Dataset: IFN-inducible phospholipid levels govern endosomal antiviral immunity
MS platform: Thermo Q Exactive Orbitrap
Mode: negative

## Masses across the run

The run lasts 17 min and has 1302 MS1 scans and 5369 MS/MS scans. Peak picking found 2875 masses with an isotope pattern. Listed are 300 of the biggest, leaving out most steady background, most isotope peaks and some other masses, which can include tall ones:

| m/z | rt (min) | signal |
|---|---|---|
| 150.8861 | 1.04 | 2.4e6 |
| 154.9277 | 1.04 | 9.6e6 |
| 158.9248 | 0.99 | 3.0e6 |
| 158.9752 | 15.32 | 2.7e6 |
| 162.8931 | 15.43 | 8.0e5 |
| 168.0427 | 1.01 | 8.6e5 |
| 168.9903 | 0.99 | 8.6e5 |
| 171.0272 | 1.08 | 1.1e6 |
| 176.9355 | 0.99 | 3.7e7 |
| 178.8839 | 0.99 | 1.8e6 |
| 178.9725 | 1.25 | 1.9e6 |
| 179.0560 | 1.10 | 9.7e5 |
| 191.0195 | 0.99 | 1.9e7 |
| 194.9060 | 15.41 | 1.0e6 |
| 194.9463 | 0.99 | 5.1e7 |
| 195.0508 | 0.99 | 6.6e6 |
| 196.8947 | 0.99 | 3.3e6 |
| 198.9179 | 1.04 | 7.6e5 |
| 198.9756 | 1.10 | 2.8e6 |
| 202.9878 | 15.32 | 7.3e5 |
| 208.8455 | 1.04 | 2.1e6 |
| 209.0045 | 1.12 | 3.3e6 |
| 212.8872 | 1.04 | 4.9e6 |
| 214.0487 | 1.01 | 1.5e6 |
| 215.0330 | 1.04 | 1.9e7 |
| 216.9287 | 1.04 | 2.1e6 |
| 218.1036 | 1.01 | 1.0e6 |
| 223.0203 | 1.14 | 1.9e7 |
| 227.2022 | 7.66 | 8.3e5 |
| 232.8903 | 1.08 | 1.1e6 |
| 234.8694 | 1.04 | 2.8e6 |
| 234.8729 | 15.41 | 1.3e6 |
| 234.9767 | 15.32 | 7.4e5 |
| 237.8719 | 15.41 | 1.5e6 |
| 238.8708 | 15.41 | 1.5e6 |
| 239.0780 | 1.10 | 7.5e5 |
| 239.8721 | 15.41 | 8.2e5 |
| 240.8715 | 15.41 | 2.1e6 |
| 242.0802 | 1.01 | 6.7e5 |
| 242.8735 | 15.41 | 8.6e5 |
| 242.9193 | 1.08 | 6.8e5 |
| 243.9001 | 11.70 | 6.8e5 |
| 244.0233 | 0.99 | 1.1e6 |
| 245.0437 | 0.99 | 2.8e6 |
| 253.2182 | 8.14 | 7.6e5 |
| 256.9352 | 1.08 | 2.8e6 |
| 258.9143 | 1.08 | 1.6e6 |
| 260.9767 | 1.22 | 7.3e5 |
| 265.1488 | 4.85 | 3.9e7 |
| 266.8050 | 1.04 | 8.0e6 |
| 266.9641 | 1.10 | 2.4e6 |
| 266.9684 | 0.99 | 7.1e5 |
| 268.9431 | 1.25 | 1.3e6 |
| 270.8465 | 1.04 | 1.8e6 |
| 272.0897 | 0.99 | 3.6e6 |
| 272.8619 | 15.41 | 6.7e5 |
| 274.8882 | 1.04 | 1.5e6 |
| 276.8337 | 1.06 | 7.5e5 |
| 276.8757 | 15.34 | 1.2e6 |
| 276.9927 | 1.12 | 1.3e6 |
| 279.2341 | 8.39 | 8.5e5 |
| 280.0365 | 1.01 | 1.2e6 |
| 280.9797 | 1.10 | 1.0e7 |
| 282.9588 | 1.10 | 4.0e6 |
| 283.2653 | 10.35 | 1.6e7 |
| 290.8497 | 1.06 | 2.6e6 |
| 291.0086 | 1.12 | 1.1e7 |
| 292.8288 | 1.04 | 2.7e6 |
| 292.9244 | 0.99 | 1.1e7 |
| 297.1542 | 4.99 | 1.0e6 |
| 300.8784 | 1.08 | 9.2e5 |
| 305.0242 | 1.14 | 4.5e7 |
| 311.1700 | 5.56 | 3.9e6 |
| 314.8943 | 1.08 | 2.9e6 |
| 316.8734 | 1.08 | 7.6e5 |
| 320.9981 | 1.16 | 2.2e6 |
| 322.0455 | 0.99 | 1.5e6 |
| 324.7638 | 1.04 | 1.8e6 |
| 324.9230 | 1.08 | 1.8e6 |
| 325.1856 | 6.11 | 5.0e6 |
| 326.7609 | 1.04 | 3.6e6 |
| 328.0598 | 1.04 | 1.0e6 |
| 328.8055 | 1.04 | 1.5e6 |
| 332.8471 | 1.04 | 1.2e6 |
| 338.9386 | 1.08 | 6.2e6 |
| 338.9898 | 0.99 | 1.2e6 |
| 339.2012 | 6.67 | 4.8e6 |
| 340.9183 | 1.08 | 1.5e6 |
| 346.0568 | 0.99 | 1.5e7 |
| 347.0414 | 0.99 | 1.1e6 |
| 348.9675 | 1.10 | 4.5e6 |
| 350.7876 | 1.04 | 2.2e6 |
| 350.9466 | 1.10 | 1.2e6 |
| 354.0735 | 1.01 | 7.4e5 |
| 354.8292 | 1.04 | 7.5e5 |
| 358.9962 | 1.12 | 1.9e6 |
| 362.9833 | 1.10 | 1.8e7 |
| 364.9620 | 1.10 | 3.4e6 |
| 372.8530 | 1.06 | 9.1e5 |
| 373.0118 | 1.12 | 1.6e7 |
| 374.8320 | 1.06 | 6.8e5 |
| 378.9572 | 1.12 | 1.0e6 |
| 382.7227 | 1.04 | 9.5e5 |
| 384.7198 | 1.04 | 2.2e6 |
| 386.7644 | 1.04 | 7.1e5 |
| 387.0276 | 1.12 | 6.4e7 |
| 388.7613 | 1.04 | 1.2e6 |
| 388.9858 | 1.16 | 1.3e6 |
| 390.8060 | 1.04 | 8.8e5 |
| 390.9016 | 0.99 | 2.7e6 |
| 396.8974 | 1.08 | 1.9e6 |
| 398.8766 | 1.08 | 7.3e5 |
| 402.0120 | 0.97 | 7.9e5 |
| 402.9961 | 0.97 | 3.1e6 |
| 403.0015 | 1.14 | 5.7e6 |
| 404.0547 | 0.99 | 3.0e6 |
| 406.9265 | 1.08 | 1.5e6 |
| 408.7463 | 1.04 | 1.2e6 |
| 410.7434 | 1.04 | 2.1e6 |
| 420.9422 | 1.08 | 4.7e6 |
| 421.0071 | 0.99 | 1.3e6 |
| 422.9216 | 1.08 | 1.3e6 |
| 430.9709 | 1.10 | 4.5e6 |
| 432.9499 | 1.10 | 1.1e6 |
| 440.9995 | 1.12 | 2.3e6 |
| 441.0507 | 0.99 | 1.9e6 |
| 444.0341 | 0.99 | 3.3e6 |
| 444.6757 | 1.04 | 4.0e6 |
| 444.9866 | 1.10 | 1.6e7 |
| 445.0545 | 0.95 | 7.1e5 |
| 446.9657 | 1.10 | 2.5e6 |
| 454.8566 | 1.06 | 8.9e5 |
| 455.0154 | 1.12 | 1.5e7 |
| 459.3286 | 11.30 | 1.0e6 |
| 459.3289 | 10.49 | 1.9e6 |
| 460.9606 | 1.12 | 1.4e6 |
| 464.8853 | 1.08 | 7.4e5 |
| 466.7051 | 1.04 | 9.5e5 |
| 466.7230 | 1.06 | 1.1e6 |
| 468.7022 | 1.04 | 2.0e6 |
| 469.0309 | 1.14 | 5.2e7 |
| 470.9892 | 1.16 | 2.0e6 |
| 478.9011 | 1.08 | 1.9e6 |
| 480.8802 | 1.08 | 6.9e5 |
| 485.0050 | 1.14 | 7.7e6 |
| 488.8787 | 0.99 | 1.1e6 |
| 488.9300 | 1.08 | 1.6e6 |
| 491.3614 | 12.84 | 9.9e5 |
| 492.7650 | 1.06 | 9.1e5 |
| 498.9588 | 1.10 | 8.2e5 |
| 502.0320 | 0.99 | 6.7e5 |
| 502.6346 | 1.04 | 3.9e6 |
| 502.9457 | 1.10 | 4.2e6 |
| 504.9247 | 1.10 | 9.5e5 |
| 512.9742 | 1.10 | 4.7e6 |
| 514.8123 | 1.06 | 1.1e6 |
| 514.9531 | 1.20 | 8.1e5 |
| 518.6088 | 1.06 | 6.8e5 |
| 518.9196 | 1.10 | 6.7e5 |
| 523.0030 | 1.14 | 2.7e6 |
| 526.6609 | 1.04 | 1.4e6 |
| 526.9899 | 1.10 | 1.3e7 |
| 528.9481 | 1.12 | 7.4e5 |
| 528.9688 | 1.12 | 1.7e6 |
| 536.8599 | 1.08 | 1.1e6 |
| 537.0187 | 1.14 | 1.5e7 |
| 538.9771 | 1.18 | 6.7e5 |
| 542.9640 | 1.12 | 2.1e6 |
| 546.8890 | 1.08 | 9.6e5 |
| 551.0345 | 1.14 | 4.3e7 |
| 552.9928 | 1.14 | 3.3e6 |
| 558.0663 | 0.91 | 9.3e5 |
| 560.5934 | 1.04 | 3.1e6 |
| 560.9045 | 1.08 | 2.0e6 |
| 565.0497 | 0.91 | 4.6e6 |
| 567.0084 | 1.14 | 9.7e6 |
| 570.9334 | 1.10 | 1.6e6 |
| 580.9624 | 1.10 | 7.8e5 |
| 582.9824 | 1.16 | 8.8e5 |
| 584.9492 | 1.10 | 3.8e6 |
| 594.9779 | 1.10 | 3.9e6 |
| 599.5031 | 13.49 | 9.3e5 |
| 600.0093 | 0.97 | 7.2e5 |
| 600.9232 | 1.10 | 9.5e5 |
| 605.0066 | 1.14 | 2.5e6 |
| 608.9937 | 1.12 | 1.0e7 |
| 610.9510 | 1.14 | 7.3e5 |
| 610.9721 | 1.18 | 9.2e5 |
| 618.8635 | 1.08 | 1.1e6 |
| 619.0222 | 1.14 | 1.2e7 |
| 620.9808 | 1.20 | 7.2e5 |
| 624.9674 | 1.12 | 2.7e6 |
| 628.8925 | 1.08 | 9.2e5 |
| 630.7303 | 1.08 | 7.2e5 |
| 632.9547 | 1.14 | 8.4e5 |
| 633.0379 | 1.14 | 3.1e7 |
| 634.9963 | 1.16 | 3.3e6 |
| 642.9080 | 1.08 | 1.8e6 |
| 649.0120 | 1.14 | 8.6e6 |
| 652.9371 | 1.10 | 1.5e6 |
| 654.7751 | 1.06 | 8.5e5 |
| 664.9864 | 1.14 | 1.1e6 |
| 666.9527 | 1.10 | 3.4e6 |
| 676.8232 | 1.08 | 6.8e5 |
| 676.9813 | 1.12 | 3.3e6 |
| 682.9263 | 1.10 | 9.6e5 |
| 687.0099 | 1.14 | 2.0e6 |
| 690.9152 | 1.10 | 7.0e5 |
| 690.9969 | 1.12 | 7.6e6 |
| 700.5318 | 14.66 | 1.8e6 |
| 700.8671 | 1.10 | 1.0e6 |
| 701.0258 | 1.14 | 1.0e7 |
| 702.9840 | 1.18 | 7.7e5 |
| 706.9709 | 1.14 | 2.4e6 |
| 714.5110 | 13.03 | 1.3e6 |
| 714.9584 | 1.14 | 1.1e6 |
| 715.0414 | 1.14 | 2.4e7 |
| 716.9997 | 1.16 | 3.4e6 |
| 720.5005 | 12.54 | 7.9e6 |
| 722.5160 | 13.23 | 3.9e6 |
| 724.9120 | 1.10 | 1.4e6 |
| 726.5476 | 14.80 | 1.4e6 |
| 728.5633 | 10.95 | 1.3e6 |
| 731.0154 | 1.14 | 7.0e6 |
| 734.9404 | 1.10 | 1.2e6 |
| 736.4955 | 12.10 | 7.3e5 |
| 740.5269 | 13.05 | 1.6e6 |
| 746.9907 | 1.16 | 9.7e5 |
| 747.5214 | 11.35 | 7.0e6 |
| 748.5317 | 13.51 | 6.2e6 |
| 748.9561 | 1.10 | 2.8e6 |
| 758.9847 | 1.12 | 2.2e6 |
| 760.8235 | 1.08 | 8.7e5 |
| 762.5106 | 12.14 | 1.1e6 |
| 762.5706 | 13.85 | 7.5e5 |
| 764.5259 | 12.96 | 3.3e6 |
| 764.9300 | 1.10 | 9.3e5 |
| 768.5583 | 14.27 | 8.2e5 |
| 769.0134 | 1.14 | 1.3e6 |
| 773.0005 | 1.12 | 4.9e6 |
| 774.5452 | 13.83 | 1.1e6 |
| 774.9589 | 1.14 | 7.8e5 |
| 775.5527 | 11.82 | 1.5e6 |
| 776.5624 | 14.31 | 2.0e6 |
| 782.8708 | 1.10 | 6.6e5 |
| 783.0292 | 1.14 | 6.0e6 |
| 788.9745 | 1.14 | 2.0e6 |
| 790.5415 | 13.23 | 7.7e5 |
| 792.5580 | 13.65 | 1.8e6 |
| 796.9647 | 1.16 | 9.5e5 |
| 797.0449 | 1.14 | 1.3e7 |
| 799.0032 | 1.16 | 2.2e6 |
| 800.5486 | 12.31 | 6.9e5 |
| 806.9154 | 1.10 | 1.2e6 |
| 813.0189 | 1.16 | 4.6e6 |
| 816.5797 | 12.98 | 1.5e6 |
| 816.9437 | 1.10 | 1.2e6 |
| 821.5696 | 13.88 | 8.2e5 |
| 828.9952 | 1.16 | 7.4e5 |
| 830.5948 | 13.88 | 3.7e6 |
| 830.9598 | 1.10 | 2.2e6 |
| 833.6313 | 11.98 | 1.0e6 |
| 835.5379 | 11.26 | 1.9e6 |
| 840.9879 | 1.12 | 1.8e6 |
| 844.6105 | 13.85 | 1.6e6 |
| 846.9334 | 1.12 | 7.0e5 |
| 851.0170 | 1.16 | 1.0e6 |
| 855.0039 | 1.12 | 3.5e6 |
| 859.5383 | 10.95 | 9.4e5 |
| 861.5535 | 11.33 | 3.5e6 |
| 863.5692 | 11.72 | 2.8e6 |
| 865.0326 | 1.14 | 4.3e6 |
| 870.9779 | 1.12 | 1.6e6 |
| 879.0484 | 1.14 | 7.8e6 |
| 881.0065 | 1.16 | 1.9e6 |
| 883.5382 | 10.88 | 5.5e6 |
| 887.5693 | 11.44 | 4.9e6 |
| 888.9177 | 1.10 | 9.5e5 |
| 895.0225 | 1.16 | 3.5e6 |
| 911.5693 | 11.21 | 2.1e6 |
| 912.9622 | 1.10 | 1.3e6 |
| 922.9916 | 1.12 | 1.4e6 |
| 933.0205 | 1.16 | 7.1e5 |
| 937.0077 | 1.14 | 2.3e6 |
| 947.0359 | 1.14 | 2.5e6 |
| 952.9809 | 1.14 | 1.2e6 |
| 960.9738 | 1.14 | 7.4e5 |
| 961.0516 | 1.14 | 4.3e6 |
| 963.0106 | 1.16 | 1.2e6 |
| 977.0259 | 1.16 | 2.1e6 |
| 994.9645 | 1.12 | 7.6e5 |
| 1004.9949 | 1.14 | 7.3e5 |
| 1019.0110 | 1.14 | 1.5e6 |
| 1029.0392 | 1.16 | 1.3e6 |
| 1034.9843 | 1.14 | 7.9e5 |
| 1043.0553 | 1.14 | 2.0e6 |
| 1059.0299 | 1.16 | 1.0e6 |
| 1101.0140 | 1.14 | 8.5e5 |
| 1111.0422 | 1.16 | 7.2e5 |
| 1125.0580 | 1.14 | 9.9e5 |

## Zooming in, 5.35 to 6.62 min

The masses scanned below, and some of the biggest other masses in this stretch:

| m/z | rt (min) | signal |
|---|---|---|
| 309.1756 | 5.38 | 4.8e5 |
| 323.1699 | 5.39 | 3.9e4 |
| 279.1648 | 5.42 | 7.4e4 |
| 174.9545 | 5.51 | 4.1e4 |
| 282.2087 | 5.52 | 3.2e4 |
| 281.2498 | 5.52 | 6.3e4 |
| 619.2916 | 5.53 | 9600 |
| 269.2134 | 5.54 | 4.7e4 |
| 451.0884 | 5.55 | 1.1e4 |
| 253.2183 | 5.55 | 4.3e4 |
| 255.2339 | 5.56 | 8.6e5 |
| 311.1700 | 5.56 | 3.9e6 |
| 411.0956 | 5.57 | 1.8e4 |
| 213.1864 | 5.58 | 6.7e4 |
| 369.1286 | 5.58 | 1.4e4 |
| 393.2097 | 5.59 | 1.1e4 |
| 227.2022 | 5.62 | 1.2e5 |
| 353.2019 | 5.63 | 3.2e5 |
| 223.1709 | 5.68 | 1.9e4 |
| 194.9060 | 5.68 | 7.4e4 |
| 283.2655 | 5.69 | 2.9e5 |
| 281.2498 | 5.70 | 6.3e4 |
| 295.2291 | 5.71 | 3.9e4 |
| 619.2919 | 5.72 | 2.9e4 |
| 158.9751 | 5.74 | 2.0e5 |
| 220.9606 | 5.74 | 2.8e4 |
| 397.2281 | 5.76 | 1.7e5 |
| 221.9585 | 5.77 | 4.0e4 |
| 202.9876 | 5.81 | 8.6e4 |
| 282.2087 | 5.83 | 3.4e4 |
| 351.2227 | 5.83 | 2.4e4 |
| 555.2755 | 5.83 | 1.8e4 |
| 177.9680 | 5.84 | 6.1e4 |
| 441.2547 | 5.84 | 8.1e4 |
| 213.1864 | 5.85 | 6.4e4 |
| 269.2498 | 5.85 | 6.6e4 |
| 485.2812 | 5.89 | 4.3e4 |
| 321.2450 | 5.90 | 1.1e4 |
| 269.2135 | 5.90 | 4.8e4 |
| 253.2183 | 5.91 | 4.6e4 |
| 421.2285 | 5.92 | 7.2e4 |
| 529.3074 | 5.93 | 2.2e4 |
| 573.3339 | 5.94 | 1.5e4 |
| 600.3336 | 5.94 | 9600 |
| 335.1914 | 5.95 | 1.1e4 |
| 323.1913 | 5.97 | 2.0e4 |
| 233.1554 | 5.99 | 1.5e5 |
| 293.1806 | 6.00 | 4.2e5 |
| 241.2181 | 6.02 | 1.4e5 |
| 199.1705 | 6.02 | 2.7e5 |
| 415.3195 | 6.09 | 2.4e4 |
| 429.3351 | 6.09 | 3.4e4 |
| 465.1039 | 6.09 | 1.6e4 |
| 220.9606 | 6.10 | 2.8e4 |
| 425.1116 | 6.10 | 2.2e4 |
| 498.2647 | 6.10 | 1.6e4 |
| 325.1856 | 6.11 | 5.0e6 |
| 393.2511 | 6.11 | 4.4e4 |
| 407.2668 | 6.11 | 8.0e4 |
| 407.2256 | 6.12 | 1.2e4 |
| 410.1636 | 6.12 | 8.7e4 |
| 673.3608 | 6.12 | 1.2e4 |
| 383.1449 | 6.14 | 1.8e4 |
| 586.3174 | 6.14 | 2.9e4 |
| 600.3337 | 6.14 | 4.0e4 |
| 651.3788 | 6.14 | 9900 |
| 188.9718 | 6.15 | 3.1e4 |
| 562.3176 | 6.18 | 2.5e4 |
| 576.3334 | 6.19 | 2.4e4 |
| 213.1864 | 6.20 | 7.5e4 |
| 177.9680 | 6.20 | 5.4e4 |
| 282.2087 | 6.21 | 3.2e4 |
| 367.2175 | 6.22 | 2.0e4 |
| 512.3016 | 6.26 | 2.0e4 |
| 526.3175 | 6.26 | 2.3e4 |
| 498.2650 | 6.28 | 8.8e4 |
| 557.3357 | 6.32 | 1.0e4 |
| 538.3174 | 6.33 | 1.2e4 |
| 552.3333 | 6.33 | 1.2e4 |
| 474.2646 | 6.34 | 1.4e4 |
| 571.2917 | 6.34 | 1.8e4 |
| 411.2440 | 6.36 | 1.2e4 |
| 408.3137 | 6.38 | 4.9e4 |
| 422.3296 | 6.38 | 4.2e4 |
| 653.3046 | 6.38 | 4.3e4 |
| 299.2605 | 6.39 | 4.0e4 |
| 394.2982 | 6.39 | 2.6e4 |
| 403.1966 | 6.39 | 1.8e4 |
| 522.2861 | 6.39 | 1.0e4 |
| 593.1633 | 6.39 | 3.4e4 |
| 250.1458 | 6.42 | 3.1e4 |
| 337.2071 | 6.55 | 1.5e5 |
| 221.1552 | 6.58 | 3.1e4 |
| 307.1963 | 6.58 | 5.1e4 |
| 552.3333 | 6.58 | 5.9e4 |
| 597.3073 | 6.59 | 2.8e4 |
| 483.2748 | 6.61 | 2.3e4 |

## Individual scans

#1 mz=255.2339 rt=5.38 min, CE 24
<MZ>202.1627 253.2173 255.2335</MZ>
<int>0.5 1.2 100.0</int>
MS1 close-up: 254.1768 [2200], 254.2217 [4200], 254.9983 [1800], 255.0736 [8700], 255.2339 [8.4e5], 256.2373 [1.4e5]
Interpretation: Ion formula C16H31O2-; adduct and structure open. This scan alone may not settle the call.

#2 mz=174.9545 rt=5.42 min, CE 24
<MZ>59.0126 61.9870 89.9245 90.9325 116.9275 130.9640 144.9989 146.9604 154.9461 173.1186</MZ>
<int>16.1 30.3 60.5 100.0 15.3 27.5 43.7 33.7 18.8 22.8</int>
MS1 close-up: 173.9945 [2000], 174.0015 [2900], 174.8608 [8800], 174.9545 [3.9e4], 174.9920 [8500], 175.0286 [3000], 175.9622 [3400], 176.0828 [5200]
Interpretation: Reads as inorganic or metal-containing ion. Confidence 0.80.

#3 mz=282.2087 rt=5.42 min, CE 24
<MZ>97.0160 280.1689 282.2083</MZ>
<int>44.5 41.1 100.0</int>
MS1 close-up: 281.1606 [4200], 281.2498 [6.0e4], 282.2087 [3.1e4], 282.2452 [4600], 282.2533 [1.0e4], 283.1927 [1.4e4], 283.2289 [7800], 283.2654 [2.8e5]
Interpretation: Ion formula C16H28NO3-; adduct and structure open. This scan alone may not settle the call.

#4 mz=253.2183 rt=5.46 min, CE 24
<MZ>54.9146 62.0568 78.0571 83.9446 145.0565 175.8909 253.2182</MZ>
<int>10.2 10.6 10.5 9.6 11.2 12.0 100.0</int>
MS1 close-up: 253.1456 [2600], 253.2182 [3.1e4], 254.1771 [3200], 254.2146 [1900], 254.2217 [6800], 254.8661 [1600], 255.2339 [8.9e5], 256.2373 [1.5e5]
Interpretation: Ion formula probably C16H29O2-.

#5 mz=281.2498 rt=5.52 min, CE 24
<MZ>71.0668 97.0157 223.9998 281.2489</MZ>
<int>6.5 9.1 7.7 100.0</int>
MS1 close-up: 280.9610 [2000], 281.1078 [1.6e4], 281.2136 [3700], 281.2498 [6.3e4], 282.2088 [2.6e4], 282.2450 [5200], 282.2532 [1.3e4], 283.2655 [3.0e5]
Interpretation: Ion formula probably C18H33O2-.

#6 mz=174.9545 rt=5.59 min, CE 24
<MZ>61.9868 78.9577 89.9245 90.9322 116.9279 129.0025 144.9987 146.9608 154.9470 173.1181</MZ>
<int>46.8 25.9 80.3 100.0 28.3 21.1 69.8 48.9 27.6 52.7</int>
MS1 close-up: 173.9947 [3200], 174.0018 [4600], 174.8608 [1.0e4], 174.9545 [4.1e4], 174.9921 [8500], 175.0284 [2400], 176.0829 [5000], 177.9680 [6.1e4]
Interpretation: Reads as inorganic or metal-containing ion. Confidence 0.80.

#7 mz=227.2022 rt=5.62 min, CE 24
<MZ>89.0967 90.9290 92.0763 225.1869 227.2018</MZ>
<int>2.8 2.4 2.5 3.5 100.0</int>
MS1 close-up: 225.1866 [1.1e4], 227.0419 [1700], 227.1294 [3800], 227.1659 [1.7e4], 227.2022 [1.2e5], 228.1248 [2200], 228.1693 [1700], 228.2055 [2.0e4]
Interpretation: Ion formula C14H27O2-; adduct and structure open. This scan alone may not settle the call.

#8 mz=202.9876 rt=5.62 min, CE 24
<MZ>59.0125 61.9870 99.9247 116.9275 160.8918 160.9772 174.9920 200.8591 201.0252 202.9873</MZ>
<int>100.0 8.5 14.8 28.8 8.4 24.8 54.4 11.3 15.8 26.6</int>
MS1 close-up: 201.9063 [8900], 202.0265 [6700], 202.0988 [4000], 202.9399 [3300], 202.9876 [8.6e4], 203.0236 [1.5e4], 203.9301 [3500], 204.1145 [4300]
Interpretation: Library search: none. No confident formula. Neutral losses: CO to 174.9920, C2H2O to 160.9772.

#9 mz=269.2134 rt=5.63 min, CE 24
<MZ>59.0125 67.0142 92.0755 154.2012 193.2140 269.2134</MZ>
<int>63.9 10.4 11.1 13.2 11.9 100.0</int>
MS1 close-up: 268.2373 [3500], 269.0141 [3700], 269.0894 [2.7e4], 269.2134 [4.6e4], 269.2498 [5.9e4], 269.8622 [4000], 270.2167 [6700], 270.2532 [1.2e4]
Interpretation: Ion formula probably C16H29O3-. The spectrum may be mixed.

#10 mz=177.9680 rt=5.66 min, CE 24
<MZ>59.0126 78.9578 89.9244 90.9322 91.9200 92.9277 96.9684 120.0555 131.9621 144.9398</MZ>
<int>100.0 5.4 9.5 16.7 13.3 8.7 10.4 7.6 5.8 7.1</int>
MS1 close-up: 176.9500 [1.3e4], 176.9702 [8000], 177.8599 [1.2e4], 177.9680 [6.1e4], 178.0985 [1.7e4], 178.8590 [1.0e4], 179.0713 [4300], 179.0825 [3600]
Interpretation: Reads as inorganic or metal-containing ion. Confidence 0.80.

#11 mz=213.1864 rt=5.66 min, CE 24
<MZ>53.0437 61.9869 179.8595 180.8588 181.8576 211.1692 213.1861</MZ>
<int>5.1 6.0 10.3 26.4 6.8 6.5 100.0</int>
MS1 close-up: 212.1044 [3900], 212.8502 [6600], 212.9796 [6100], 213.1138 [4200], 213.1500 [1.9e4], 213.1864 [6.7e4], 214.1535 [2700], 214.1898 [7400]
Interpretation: Ion formula probably C13H25O2-. This scan alone may not settle the call.

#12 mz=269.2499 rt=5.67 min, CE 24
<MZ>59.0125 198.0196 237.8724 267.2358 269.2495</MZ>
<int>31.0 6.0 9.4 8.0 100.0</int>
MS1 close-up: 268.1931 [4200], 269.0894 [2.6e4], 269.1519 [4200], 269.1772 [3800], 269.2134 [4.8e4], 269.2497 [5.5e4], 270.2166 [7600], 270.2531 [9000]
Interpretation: Ion formula C17H33O2-; adduct and structure open. This scan alone may not settle the call. The spectrum may be mixed.

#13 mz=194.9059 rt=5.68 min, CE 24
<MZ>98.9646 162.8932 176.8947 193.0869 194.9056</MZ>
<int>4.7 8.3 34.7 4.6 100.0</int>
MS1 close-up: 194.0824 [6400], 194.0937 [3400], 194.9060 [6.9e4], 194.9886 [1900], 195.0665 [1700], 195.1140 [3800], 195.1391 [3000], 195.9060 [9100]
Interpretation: Reads as inorganic or metal-containing ion. Confidence 0.65.

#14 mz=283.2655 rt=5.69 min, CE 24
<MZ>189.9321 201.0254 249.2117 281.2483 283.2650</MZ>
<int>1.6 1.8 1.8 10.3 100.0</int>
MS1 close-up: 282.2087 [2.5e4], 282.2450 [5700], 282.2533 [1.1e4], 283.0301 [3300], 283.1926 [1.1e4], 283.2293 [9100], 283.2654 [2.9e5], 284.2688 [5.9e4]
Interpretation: C18H35O2-; most likely C18H36O2 as [M-H]-. No structure assigned.

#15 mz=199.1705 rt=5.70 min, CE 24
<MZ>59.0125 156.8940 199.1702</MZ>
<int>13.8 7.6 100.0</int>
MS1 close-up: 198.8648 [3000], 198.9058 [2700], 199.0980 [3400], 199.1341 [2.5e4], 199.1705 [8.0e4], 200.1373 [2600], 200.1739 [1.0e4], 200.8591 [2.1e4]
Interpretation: Ion formula probably C12H23O2-. This scan alone may not settle the call.

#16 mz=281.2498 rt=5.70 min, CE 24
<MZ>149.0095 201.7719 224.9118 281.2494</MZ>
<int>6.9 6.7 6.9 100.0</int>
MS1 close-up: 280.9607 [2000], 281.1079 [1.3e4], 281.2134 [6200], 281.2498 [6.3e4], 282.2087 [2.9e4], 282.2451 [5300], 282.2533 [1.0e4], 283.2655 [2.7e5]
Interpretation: Ion formula probably C18H33O2-.

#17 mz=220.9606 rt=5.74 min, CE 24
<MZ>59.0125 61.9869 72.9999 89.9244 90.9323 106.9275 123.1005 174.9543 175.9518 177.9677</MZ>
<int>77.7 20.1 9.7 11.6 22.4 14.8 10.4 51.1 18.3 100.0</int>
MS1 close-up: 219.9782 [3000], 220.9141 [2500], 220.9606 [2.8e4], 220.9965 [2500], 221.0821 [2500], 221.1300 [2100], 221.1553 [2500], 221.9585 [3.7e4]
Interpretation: Reads as inorganic or metal-containing ion. Confidence 0.80.

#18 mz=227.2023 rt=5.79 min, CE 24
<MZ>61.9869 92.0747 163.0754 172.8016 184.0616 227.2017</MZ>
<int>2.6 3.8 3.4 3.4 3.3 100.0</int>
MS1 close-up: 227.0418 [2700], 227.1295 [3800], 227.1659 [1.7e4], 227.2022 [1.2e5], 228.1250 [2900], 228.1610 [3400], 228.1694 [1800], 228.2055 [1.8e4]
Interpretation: Ion formula C14H27O2-; adduct and structure open. This scan alone may not settle the call.

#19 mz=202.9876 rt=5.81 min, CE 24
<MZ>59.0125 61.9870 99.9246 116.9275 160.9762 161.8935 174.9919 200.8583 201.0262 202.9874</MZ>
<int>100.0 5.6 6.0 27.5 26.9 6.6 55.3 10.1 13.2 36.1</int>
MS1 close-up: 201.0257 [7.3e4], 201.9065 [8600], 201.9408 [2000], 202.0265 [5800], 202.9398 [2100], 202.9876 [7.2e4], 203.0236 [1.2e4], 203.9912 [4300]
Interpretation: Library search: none. No confident formula. Neutral losses: CO to 174.9919, C2H2O to 160.9762.

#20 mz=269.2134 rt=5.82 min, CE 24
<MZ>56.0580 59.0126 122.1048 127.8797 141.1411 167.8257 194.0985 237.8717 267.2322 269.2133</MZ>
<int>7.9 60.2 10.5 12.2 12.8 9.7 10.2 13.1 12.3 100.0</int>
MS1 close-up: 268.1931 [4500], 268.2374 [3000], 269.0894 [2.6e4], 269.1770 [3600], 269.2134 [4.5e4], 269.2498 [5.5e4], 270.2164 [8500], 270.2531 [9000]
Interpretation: Ion formula probably C16H29O3-. This scan alone may not settle the call. The spectrum may be mixed.

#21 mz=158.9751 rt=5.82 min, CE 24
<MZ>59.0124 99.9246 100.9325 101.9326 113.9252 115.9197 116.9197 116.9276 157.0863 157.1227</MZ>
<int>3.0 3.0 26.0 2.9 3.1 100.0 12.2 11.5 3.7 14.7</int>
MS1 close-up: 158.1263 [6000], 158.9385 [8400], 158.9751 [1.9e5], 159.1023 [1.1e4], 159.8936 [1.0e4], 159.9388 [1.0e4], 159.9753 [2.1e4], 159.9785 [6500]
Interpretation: Reads as inorganic or metal-containing ion. Confidence 0.80.

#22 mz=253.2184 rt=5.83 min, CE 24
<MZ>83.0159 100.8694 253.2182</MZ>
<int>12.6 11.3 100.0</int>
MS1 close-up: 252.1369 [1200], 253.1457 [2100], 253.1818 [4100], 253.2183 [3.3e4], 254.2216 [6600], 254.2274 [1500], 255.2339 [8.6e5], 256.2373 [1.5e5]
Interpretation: Ion formula probably C16H29O2-. This scan alone may not settle the call.

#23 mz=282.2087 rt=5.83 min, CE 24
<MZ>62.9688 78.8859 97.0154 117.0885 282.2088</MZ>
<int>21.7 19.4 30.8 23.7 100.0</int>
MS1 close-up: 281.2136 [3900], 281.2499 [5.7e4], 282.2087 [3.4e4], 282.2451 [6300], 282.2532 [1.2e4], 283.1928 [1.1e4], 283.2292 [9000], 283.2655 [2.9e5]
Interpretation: Ion formula probably C16H28NO3-. This scan alone may not settle the call.

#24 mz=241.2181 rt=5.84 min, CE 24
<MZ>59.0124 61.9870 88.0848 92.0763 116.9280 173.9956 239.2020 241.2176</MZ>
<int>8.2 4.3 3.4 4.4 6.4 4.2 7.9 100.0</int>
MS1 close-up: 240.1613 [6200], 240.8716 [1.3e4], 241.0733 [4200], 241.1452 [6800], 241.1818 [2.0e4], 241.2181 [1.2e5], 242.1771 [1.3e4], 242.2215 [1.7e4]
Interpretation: Ion formula probably C15H29O2-. This scan alone may not settle the call.

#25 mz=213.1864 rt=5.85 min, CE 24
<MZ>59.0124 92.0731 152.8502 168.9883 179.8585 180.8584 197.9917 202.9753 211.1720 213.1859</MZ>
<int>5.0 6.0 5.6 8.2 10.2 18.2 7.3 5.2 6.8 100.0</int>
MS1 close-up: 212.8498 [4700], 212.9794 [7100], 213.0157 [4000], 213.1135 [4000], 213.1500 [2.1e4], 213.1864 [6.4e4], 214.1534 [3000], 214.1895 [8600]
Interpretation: Ion formula probably C13H25O2-. This scan alone may not settle the call.

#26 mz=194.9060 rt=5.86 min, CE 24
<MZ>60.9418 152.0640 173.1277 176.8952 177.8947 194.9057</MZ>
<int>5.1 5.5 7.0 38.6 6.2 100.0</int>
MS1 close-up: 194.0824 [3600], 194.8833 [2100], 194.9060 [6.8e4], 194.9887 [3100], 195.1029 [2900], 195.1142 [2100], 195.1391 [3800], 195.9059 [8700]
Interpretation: Reads as inorganic or metal-containing ion. Confidence 0.65.

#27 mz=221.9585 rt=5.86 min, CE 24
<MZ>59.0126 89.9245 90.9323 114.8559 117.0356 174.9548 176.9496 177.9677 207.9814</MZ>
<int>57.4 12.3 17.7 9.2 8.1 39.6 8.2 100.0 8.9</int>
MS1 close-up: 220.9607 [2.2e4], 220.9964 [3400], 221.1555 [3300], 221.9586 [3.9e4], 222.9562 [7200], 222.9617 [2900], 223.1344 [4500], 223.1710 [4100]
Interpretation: Reads as inorganic or metal-containing ion. Confidence 0.80.

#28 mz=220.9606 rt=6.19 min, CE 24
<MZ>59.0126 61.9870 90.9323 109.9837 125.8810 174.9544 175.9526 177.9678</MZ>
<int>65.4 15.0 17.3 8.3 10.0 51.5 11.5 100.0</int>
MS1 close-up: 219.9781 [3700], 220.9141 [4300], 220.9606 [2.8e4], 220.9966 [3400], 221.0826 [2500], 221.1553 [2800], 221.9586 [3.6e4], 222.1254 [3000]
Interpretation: Reads as inorganic or metal-containing ion. Confidence 0.80.

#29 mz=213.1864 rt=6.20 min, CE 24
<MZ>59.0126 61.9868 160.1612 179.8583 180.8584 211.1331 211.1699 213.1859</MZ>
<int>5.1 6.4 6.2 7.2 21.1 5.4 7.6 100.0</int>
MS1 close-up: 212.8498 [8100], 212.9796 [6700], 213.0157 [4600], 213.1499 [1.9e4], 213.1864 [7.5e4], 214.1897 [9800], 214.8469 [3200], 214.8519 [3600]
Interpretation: Ion formula probably C13H25O2-. This scan alone may not settle the call.

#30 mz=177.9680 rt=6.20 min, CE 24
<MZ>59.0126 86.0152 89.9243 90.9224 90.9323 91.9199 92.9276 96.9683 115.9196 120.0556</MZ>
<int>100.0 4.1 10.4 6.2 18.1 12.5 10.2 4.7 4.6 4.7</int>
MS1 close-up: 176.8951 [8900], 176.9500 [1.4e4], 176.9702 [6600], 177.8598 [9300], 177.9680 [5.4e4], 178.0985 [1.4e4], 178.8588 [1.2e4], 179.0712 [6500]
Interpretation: Reads as inorganic or metal-containing ion. Confidence 0.80.

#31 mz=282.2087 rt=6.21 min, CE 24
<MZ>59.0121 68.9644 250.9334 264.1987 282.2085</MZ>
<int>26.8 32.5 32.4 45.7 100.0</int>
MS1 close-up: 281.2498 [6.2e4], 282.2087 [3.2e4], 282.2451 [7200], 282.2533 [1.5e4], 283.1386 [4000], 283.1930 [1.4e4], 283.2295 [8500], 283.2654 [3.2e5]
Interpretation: Ion formula probably C16H28NO3-.

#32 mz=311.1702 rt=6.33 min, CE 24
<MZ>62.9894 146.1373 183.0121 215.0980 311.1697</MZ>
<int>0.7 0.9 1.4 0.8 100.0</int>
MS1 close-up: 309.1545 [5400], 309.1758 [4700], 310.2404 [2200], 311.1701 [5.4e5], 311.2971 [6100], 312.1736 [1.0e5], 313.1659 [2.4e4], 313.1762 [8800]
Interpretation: Ion formula probably C17H27O3S-. This scan alone may not settle the call.

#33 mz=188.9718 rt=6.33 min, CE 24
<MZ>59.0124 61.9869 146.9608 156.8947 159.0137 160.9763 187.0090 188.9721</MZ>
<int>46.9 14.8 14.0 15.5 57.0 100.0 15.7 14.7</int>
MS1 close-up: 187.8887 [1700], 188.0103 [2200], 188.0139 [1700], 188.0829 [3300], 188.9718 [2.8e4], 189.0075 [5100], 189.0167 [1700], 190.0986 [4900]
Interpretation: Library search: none. No confident formula. Neutral losses: CO to 160.9763, C2H2O to 146.9608.

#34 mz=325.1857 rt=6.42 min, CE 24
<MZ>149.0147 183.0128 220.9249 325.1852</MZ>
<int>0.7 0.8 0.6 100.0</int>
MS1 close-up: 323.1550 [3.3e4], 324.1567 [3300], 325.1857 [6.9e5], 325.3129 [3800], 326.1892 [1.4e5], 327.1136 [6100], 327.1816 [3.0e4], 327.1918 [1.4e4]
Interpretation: Ion formula probably C18H29O3S-. This scan alone may not settle the call.

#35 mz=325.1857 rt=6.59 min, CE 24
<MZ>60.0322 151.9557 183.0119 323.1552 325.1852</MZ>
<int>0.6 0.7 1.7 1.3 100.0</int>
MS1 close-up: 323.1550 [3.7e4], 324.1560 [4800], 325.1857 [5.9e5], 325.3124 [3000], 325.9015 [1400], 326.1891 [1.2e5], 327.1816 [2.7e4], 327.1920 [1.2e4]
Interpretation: Ion formula probably C18H29O3S-. This scan alone may not settle the call.

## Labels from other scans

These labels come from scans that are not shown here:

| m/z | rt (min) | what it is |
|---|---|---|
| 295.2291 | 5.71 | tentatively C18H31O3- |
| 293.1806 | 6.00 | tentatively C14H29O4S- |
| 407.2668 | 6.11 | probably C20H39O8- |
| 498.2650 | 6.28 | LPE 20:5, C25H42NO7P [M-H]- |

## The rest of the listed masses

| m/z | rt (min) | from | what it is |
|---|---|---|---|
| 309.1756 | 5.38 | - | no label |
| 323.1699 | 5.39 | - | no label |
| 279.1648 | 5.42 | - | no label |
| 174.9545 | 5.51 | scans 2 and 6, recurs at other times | probably an inorganic or metal-containing ion (perhaps background, or a peak's tail) |
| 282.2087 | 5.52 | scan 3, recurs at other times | probably C16H28NO3- (perhaps background, or a peak's tail) |
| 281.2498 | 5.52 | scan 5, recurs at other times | tentatively C18H33O2- (perhaps background, or a peak's tail) |
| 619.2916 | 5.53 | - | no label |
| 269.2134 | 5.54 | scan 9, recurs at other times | tentatively C16H29O3- (the spectrum may be mixed) (perhaps background, or a peak's tail) |
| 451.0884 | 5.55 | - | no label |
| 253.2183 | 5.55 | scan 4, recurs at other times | tentatively C16H29O2- (perhaps background, or a peak's tail) |
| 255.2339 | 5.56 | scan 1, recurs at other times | probably C16H31O2- (perhaps background, or a peak's tail) |
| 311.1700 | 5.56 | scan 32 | tentatively C17H27O3S- |
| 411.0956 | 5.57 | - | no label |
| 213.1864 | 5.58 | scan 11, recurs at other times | tentatively C13H25O2- (perhaps background, or a peak's tail) |
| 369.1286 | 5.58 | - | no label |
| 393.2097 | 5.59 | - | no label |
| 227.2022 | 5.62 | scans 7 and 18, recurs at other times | probably C14H27O2- (perhaps background, or a peak's tail) |
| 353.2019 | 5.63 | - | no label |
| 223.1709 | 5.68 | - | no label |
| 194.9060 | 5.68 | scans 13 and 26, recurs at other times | probably an inorganic or metal-containing ion (perhaps background, or a peak's tail) |
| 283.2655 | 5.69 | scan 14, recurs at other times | probably C18H36O2 [M-H]- (perhaps background, or a peak's tail) |
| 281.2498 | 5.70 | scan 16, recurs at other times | tentatively C18H33O2- (perhaps background, or a peak's tail) |
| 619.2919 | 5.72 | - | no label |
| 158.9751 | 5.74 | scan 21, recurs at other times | probably an inorganic or metal-containing ion (perhaps background, or a peak's tail) |
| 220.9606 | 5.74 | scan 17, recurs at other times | probably an inorganic or metal-containing ion (perhaps background, or a peak's tail) |
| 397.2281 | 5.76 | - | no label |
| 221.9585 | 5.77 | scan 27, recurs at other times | probably an inorganic or metal-containing ion (perhaps background, or a peak's tail) |
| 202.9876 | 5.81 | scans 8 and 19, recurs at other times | no label (perhaps background, or a peak's tail) |
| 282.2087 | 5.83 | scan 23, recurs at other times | tentatively C16H28NO3- (perhaps background, or a peak's tail) |
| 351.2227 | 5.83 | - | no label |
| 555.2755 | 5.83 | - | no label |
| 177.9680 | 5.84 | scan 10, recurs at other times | probably an inorganic or metal-containing ion (perhaps background, or a peak's tail) |
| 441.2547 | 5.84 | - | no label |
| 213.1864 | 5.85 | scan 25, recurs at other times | tentatively C13H25O2- (perhaps background, or a peak's tail) |
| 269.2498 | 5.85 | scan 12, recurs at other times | probably C17H33O2- (the spectrum may be mixed) (perhaps background, or a peak's tail) |
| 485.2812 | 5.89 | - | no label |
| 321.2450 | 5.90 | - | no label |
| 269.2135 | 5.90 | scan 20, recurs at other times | tentatively C16H29O3- (the spectrum may be mixed) (perhaps background, or a peak's tail) |
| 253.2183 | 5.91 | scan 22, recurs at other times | tentatively C16H29O2- (perhaps background, or a peak's tail) |
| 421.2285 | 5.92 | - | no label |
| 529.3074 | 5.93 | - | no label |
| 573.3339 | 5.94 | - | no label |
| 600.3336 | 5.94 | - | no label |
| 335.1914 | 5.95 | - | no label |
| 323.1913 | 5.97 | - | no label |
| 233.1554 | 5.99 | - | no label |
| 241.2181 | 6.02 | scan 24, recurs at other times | tentatively C15H29O2- (perhaps background, or a peak's tail) |
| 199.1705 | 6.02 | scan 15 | tentatively C12H23O2- |
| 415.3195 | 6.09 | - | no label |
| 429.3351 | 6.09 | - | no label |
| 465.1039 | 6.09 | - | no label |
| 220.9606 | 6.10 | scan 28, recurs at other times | probably an inorganic or metal-containing ion (perhaps background, or a peak's tail) |
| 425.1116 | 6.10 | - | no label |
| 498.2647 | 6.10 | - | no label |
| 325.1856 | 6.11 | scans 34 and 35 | tentatively C18H29O3S-, which with 651.3788 and 673.3608 fits [M-H]- of C18H30O3S |
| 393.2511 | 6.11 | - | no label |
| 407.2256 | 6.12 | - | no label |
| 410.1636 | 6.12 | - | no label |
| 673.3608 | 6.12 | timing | probably [2M+Na-2H]- of the molecule that gives 325.1856 (tentatively C18H30O3S) |
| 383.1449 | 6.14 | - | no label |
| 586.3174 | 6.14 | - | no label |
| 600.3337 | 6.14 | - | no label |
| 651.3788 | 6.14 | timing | probably [2M-H]- of the molecule that gives 325.1856 (tentatively C18H30O3S) |
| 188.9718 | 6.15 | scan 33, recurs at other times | no label (perhaps background, or a peak's tail) |
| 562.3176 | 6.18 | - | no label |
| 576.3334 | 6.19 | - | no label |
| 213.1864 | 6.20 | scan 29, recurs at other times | tentatively C13H25O2- (perhaps background, or a peak's tail) |
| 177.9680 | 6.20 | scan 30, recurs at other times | probably an inorganic or metal-containing ion (perhaps background, or a peak's tail) |
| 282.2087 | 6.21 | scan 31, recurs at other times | tentatively C16H28NO3- (perhaps background, or a peak's tail) |
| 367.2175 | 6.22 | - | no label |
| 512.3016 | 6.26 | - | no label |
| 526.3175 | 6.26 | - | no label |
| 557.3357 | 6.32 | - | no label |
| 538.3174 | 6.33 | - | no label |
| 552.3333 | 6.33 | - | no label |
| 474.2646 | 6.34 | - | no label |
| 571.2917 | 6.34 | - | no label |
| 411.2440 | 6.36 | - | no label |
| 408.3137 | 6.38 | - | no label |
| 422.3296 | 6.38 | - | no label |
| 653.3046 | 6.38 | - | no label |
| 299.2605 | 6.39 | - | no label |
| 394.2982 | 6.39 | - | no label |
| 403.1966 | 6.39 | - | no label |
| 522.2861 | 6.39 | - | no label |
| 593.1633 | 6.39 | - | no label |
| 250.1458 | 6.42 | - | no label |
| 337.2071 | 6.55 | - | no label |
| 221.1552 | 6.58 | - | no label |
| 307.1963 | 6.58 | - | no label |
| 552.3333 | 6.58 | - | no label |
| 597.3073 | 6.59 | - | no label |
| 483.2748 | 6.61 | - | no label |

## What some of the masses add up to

- At 6.11 min, 3 masses probably come from one molecule, C18H30O3S: 325.1856 [M-H]-, 651.3788 [2M-H]- and 673.3608 [2M+Na-2H]-.